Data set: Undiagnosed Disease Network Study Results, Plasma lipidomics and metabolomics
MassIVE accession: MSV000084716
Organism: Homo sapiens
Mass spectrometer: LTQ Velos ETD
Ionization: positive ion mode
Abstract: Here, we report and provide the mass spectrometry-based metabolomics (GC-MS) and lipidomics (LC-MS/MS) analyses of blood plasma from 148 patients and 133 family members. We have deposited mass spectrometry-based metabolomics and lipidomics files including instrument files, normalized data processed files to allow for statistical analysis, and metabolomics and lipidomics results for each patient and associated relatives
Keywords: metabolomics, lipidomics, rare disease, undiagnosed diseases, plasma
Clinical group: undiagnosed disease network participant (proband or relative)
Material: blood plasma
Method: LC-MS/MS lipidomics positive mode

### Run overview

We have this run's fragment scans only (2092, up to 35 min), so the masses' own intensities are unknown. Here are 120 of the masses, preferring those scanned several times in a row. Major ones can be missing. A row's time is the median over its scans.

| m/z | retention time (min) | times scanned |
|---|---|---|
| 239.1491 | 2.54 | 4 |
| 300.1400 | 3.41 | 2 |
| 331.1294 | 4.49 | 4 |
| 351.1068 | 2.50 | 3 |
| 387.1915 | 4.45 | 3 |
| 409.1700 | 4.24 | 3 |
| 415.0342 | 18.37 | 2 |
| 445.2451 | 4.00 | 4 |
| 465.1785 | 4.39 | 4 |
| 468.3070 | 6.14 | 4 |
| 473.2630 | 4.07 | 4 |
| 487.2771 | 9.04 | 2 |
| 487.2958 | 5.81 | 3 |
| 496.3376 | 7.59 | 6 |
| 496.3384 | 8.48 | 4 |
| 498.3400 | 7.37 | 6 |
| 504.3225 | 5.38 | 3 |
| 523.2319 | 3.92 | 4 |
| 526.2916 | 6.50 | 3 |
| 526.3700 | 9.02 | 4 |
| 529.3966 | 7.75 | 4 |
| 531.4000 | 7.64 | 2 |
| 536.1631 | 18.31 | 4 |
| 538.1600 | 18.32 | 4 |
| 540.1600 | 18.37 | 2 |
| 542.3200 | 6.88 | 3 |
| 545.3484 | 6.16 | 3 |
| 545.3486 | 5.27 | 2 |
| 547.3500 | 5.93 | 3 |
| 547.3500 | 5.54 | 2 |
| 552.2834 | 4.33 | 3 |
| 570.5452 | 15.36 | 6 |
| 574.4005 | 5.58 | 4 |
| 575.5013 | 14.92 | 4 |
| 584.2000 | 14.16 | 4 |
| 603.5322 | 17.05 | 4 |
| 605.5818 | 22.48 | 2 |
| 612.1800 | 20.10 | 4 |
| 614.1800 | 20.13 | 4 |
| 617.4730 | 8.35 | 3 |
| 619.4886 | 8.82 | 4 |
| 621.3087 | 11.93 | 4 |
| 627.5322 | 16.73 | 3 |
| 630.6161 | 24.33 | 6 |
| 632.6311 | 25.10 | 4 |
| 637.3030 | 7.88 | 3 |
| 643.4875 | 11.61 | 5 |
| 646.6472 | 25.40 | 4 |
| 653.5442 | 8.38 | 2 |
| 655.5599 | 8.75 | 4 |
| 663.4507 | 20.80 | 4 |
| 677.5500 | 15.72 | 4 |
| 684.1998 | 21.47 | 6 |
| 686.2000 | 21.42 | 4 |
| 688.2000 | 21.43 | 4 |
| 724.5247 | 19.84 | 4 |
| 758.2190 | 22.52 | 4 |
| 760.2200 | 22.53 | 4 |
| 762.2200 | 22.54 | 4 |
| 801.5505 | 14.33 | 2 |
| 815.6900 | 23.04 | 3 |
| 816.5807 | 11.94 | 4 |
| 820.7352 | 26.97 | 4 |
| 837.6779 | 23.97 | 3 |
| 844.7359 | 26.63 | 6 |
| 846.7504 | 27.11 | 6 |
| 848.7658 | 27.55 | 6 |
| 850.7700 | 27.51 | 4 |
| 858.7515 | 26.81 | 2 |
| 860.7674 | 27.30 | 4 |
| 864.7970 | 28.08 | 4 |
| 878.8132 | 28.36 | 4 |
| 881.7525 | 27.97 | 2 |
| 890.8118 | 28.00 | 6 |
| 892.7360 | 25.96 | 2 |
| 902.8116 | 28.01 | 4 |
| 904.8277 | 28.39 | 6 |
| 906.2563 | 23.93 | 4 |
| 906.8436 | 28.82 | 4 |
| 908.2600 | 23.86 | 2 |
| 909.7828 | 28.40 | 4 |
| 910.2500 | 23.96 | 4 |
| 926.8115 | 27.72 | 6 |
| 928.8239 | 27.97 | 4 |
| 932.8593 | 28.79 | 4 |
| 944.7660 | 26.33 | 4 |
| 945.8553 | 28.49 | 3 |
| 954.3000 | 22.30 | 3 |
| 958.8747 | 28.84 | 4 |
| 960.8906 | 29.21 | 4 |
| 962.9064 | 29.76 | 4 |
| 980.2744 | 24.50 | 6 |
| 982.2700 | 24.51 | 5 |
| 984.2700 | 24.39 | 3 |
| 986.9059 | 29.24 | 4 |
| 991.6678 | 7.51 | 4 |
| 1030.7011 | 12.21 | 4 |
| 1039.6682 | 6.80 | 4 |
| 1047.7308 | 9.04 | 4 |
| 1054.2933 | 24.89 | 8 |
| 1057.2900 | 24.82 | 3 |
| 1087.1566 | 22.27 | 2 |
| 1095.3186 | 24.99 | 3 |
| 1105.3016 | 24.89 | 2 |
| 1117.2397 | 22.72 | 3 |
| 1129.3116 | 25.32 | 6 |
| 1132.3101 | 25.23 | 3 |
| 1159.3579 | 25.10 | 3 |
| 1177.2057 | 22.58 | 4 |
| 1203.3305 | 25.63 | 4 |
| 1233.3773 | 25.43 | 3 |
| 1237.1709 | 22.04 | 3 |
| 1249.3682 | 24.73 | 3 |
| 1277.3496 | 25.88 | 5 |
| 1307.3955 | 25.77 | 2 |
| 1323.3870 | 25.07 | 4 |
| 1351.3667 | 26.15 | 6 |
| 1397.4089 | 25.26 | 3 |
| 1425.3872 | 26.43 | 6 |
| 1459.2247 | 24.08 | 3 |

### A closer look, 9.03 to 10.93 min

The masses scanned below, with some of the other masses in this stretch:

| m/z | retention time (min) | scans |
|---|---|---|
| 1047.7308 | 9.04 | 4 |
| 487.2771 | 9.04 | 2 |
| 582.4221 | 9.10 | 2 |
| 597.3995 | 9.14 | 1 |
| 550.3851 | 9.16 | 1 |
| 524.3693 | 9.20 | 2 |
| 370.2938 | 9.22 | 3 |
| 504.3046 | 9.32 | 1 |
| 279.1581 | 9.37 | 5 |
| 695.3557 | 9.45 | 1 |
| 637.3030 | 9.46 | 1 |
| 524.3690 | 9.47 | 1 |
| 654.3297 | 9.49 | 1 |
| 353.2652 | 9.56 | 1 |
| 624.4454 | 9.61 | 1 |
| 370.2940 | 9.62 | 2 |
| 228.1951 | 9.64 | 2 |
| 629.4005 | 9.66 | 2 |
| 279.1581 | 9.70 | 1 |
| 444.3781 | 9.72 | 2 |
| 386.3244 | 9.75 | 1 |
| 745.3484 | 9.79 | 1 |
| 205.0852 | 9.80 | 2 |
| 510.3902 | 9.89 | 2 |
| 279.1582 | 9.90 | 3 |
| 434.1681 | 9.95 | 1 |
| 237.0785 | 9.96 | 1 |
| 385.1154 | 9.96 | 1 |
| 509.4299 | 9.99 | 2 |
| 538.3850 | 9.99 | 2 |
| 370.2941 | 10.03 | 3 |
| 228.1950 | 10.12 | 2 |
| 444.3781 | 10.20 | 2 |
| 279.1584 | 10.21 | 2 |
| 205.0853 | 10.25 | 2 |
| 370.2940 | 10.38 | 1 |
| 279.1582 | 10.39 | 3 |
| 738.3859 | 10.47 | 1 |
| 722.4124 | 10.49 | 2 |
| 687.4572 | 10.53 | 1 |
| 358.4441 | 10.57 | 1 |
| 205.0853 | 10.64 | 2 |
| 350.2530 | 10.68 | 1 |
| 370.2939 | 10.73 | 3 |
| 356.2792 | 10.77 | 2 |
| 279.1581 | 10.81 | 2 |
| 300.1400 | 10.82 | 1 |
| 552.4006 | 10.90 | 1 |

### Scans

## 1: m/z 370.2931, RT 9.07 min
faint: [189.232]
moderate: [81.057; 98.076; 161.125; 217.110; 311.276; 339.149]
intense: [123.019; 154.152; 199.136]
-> Ion formula probably C21H40NO4+. This scan alone may not settle the call. Some main peaks are unassigned, so the spectrum may be mixed.

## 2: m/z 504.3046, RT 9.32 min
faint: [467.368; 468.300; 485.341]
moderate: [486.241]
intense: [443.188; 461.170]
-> Composition C23H48NNaO7P+; not identified further. This scan alone may not settle the call. Some main peaks are unassigned, so the spectrum may be mixed.

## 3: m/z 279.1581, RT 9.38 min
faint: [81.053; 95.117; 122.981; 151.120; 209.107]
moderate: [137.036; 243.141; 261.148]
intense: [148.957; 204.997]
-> Composition C16H23O4+; not identified further. This scan alone may not settle the call. Some main peaks are unassigned, so the spectrum may be mixed.

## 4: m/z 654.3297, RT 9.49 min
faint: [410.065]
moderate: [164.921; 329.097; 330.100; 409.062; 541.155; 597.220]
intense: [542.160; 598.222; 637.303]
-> Ion formula probably C33H54NO8P2+. This spectrum alone may not be enough to confirm it. Some main peaks are unassigned, so the spectrum may be mixed.

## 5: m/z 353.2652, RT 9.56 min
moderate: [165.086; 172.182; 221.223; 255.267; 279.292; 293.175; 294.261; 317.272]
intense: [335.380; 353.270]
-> Mass differences fit C5H8O4 to 221.223.

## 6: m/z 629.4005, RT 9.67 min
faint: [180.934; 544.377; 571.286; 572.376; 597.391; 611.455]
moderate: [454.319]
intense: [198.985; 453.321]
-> C35H58NaO8+; most likely C35H58O8 as [M+Na]+. No structure assigned. This scan alone may not settle the call.
Structure candidates for C35H58O8 [M+Na]+, most likely first:
  0.11 Cc1c(C)c2c(c(C)c1OC1OC(C(=O)O)C(O)C(O)C1O)CCC(C)(CCCC(C)CCCC(C)CCCC(C)C)O2 (in silico)
  0.89 other
Peaks:
  453.321: C26H45O6+
  198.985: C5H4NaO7+

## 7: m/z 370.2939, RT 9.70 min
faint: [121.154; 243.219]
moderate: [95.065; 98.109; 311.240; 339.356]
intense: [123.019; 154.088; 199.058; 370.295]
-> Ion formula probably C21H40NO4+. This scan alone may not settle the call. Some main peaks are unassigned, so the spectrum may be mixed.

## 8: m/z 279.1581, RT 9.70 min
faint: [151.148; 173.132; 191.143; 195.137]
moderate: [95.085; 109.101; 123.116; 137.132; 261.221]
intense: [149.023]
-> C16H23O4+; most likely C16H22O4 as [M+H]+. No structure assigned. Likely class: Benzene and substituted derivatives.
Peaks:
  195.137: C12H19O2+
  149.023: C8H5O3+
  137.132: C10H17+
  123.116: C9H15+
  109.101: C8H13+
  95.085: C7H11+

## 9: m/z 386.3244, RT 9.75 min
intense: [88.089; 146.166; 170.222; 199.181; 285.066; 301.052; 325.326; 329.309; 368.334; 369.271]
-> Ion formula probably C22H44NO4+.

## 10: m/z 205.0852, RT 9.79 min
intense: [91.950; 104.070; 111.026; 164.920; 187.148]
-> Ion formula probably C12H13O3+. This scan alone may not settle the call.

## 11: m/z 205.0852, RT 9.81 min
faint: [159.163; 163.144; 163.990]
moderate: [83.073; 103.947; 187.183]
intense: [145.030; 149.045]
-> Ion formula probably C12H13O3+. This scan alone may not settle the call. Some main peaks are unassigned, so the spectrum may be mixed.

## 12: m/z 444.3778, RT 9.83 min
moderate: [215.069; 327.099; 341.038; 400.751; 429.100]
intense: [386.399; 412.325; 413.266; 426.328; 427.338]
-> Reads as siloxane background ion. This scan alone may not settle the call.

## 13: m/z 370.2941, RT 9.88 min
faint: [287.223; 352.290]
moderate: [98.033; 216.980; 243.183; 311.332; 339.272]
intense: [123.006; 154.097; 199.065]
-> Ion formula probably C21H40NO4+. Some main peaks are unassigned, so the spectrum may be mixed.

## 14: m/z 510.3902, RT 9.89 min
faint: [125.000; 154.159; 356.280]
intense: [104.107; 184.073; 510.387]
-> Likely the lipid LPC O-18:0 (C26H56NO6P, [M+H]+).
Peaks:
  510.387: C26H57NO6P+ precursor
  184.073: C5H15NO4P+
  104.107: C5H14NO+

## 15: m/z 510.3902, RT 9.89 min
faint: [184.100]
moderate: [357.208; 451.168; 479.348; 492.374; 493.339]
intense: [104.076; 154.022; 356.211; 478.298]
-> Ion formula probably C26H57NO6P+. This scan alone may not settle the call.

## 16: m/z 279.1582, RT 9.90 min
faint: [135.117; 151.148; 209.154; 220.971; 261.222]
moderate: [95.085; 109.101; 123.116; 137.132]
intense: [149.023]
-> C16H23O4+; most likely C16H22O4 as [M+H]+. No structure assigned. Likely class: Benzene and substituted derivatives.
Peaks:
  209.154: C13H21O2+
  149.023: C8H5O3+
  137.132: C10H17+
  135.117: C10H15+
  123.116: C9H15+
  109.101: C8H13+
  95.085: C7H11+

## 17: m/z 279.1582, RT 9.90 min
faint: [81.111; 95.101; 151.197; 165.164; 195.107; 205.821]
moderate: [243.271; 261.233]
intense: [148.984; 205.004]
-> Composition C16H23O4+; not identified further. This scan alone may not settle the call. Some main peaks are unassigned, so the spectrum may be mixed.

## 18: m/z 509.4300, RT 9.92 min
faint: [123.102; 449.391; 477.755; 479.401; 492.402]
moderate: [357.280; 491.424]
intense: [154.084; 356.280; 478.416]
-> Formula candidates: C30H57N2O4+, score 0.37.

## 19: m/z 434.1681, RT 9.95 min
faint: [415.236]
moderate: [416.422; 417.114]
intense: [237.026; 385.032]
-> Ion formula probably C22H26F2N3O2S+. This scan alone may not settle the call. Some main peaks are unassigned, so the spectrum may be mixed.

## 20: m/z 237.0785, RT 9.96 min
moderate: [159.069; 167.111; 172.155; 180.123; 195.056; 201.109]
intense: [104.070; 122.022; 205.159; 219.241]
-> Not annotated.

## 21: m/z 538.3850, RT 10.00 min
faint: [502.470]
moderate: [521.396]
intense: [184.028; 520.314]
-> Ion formula probably C27H57NO7P+. Some main peaks are unassigned, so the spectrum may be mixed.

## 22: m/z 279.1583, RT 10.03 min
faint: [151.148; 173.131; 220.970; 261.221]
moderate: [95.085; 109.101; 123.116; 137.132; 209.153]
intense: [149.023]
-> C16H23O4+; most likely C16H22O4 as [M+H]+. No structure assigned. Likely class: Benzene and substituted derivatives.
Peaks:
  209.153: C13H21O2+
  151.148: C11H19+
  149.023: C8H5O3+
  137.132: C10H17+
  123.116: C9H15+
  109.101: C8H13+
  95.085: C7H11+

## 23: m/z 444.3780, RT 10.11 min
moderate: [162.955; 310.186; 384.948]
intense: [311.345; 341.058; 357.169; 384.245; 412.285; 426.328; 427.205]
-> Reads as siloxane background ion. This scan alone may not settle the call.

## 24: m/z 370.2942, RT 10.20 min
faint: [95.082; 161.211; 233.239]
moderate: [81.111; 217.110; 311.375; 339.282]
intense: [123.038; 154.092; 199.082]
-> Ion formula probably C21H40NO4+. This scan alone may not settle the call. Some main peaks are unassigned, so the spectrum may be mixed.

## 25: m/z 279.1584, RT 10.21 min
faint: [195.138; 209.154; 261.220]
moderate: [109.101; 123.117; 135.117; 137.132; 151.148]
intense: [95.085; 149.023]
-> C16H23O4+; most likely C16H22O4 as [M+H]+. No structure assigned.
Peaks:
  209.154: C13H21O2+
  195.138: C12H19O2+
  151.148: C11H19+
  149.023: C8H5O3+
  137.132: C10H17+
  135.117: C10H15+
  123.117: C9H15+
  109.101: C8H13+
  95.085: C7H11+

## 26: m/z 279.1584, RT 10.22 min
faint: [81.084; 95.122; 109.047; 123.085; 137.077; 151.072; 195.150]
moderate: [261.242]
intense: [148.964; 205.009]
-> Composition C16H23O4+; not identified further. This scan alone may not settle the call. Some main peaks are unassigned, so the spectrum may be mixed.

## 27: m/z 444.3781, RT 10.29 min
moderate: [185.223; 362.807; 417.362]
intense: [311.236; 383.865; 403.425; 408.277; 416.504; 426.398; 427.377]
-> Reads as siloxane background ion. This scan alone may not settle the call.

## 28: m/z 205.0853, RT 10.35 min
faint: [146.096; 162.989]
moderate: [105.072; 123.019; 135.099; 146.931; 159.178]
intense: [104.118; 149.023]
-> Composition C12H13O3+; not identified further. This scan alone may not settle the call.
Peaks:
  149.023: C8H5O3+

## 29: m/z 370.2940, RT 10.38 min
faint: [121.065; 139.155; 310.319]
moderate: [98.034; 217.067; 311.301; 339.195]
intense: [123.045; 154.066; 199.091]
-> Ion formula probably C21H40NO4+.

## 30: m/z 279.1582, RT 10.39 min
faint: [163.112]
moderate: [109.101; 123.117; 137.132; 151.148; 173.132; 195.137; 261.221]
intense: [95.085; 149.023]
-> C16H23O4+; most likely C16H22O4 as [M+H]+. No structure assigned. Likely class: Benzene and substituted derivatives.
Peaks:
  195.137: C12H19O2+
  173.132: C13H17+
  163.112: C11H15O+
  151.148: C11H19+
  149.023: C8H5O3+
  137.132: C10H17+
  123.117: C9H15+
  109.101: C8H13+
  95.085: C7H11+

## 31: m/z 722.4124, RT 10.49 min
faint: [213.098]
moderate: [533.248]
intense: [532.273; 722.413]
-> Ion formula probably C42H57N3NaO6+. This scan alone may not settle the call.

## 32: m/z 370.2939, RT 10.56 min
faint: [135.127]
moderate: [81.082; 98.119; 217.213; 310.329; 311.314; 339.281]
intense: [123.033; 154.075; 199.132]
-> Ion formula probably C21H40NO4+.

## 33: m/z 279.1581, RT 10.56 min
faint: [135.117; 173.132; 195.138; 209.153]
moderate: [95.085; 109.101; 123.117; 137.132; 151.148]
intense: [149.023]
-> C16H23O4+; most likely C16H22O4 as [M+H]+. No structure assigned. Likely class: Benzene and substituted derivatives.
Peaks:
  209.153: C13H21O2+
  173.132: C13H17+
  151.148: C11H19+
  149.023: C8H5O3+
  137.132: C10H17+
  135.117: C10H15+
  123.117: C9H15+
  109.101: C8H13+
  95.085: C7H11+

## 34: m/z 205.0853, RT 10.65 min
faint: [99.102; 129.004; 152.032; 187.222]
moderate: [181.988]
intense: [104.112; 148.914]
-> Ion formula probably C12H13O3+. This scan alone may not settle the call. Some main peaks are unassigned, so the spectrum may be mixed.

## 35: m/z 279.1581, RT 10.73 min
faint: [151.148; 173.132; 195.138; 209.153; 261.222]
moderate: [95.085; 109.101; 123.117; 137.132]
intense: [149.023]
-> C16H23O4+; most likely C16H22O4 as [M+H]+. No structure assigned. Likely class: Benzene and substituted derivatives.
Peaks:
  209.153: C13H21O2+
  173.132: C13H17+
  149.023: C8H5O3+
  137.132: C10H17+
  123.117: C9H15+
  109.101: C8H13+
  95.085: C7H11+

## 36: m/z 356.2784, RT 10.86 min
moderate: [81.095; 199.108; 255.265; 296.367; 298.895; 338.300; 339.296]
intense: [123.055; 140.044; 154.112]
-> Ion formula probably C20H38NO4+. This scan alone may not settle the call. Some main peaks are unassigned, so the spectrum may be mixed.

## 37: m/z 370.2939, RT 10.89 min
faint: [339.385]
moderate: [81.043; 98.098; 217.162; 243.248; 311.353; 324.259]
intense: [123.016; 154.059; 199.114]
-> Ion formula probably C21H40NO4+. This scan alone may not settle the call.

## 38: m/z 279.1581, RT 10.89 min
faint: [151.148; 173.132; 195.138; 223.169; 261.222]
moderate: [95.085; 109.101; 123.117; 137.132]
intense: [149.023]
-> Tentatively Dibutyl phthalate, CCCCOC(=O)c1ccccc1C(=O)OCCCC or a related isomer (C16H22O4, [M+H]+). Likely class: Benzene and substituted derivatives.
Peaks:
  149.023: C8H5O3+
  137.132: C10H17+
  123.117: C9H15+
  109.101: C8H13+
  95.085: C7H11+

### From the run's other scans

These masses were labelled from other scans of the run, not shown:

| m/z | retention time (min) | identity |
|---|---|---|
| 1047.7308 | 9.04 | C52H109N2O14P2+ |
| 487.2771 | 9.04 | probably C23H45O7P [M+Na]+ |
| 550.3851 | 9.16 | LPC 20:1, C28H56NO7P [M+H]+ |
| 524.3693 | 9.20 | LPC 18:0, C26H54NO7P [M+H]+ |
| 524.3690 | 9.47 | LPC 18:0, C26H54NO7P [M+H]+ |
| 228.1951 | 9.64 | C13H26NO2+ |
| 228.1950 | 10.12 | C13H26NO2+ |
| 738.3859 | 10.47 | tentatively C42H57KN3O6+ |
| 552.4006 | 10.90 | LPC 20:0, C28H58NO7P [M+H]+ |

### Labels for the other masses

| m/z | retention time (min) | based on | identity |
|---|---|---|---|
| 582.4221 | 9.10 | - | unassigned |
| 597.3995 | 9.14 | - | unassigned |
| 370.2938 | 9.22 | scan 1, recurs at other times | tentatively C21H40NO4+ (the spectrum may be mixed) (perhaps background, or a peak's tail) |
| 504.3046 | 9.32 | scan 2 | probably C23H48NNaO7P+ (the spectrum may be mixed) |
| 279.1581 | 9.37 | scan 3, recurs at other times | probably C16H23O4+ (the spectrum may be mixed) (perhaps background, or a peak's tail) |
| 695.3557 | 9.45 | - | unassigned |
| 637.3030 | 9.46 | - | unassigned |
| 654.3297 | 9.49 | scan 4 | tentatively C33H54NO8P2+ (the spectrum may be mixed) |
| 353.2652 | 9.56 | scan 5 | unassigned |
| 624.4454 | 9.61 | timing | probably [M+NH4]+ of the molecule that gives 629.4005 (C35H58O8) |
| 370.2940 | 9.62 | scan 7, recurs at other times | tentatively C21H40NO4+ (the spectrum may be mixed) (perhaps background, or a peak's tail) |
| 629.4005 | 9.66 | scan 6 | probably C35H58O8 [M+Na]+ |
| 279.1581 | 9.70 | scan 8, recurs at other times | probably C16H22O4 [M+H]+ (perhaps background, or a peak's tail) |
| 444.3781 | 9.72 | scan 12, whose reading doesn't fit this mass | unassigned |
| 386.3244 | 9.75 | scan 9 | tentatively C22H44NO4+ |
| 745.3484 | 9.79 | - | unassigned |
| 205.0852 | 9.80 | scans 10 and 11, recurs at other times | tentatively C12H13O3+ (perhaps background, or a peak's tail) |
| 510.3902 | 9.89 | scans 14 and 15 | likely LPC O-18:0, C26H56NO6P [M+H]+ |
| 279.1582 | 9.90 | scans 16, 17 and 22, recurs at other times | probably C16H22O4 [M+H]+ (perhaps background, or a peak's tail) |
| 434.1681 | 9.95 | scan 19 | tentatively C22H26F2N3O2S+ (the spectrum may be mixed) |
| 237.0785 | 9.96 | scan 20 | unassigned |
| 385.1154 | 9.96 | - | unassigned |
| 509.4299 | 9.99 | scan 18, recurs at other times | unassigned (perhaps background, or a peak's tail) |
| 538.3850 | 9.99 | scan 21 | tentatively C27H57NO7P+ (the spectrum may be mixed) |
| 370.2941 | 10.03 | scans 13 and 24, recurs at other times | tentatively C21H40NO4+ (the spectrum may be mixed) (perhaps background, or a peak's tail) |
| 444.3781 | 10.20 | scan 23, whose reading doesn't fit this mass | unassigned |
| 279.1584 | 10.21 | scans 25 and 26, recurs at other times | probably C16H22O4 [M+H]+ (perhaps background, or a peak's tail) |
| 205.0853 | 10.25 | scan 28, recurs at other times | probably C12H13O3+ (perhaps background, or a peak's tail) |
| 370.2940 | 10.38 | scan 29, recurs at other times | tentatively C21H40NO4+ (perhaps background, or a peak's tail) |
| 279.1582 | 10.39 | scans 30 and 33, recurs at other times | probably C16H22O4 [M+H]+ (perhaps background, or a peak's tail) |
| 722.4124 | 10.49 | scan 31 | tentatively C42H57N3NaO6+ |
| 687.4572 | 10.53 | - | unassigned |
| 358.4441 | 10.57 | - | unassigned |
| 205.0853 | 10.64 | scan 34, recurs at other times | tentatively C12H13O3+ (the spectrum may be mixed) (perhaps background, or a peak's tail) |
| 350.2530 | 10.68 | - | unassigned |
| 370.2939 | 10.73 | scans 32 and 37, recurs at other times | tentatively C21H40NO4+ (perhaps background, or a peak's tail) |
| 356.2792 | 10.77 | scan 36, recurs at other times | tentatively C20H38NO4+ (the spectrum may be mixed) (perhaps background, or a peak's tail) |
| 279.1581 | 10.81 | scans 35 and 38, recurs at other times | tentatively Dibutyl phthalate or an isomer, C16H22O4 [M+H]+, usually a lab contaminant (perhaps background, or a peak's tail) |
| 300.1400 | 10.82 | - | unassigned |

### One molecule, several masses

- At 9.66 min, 2 masses probably come from one molecule, C35H58O8: 629.4005 [M+Na]+ and 624.4454 [M+NH4]+.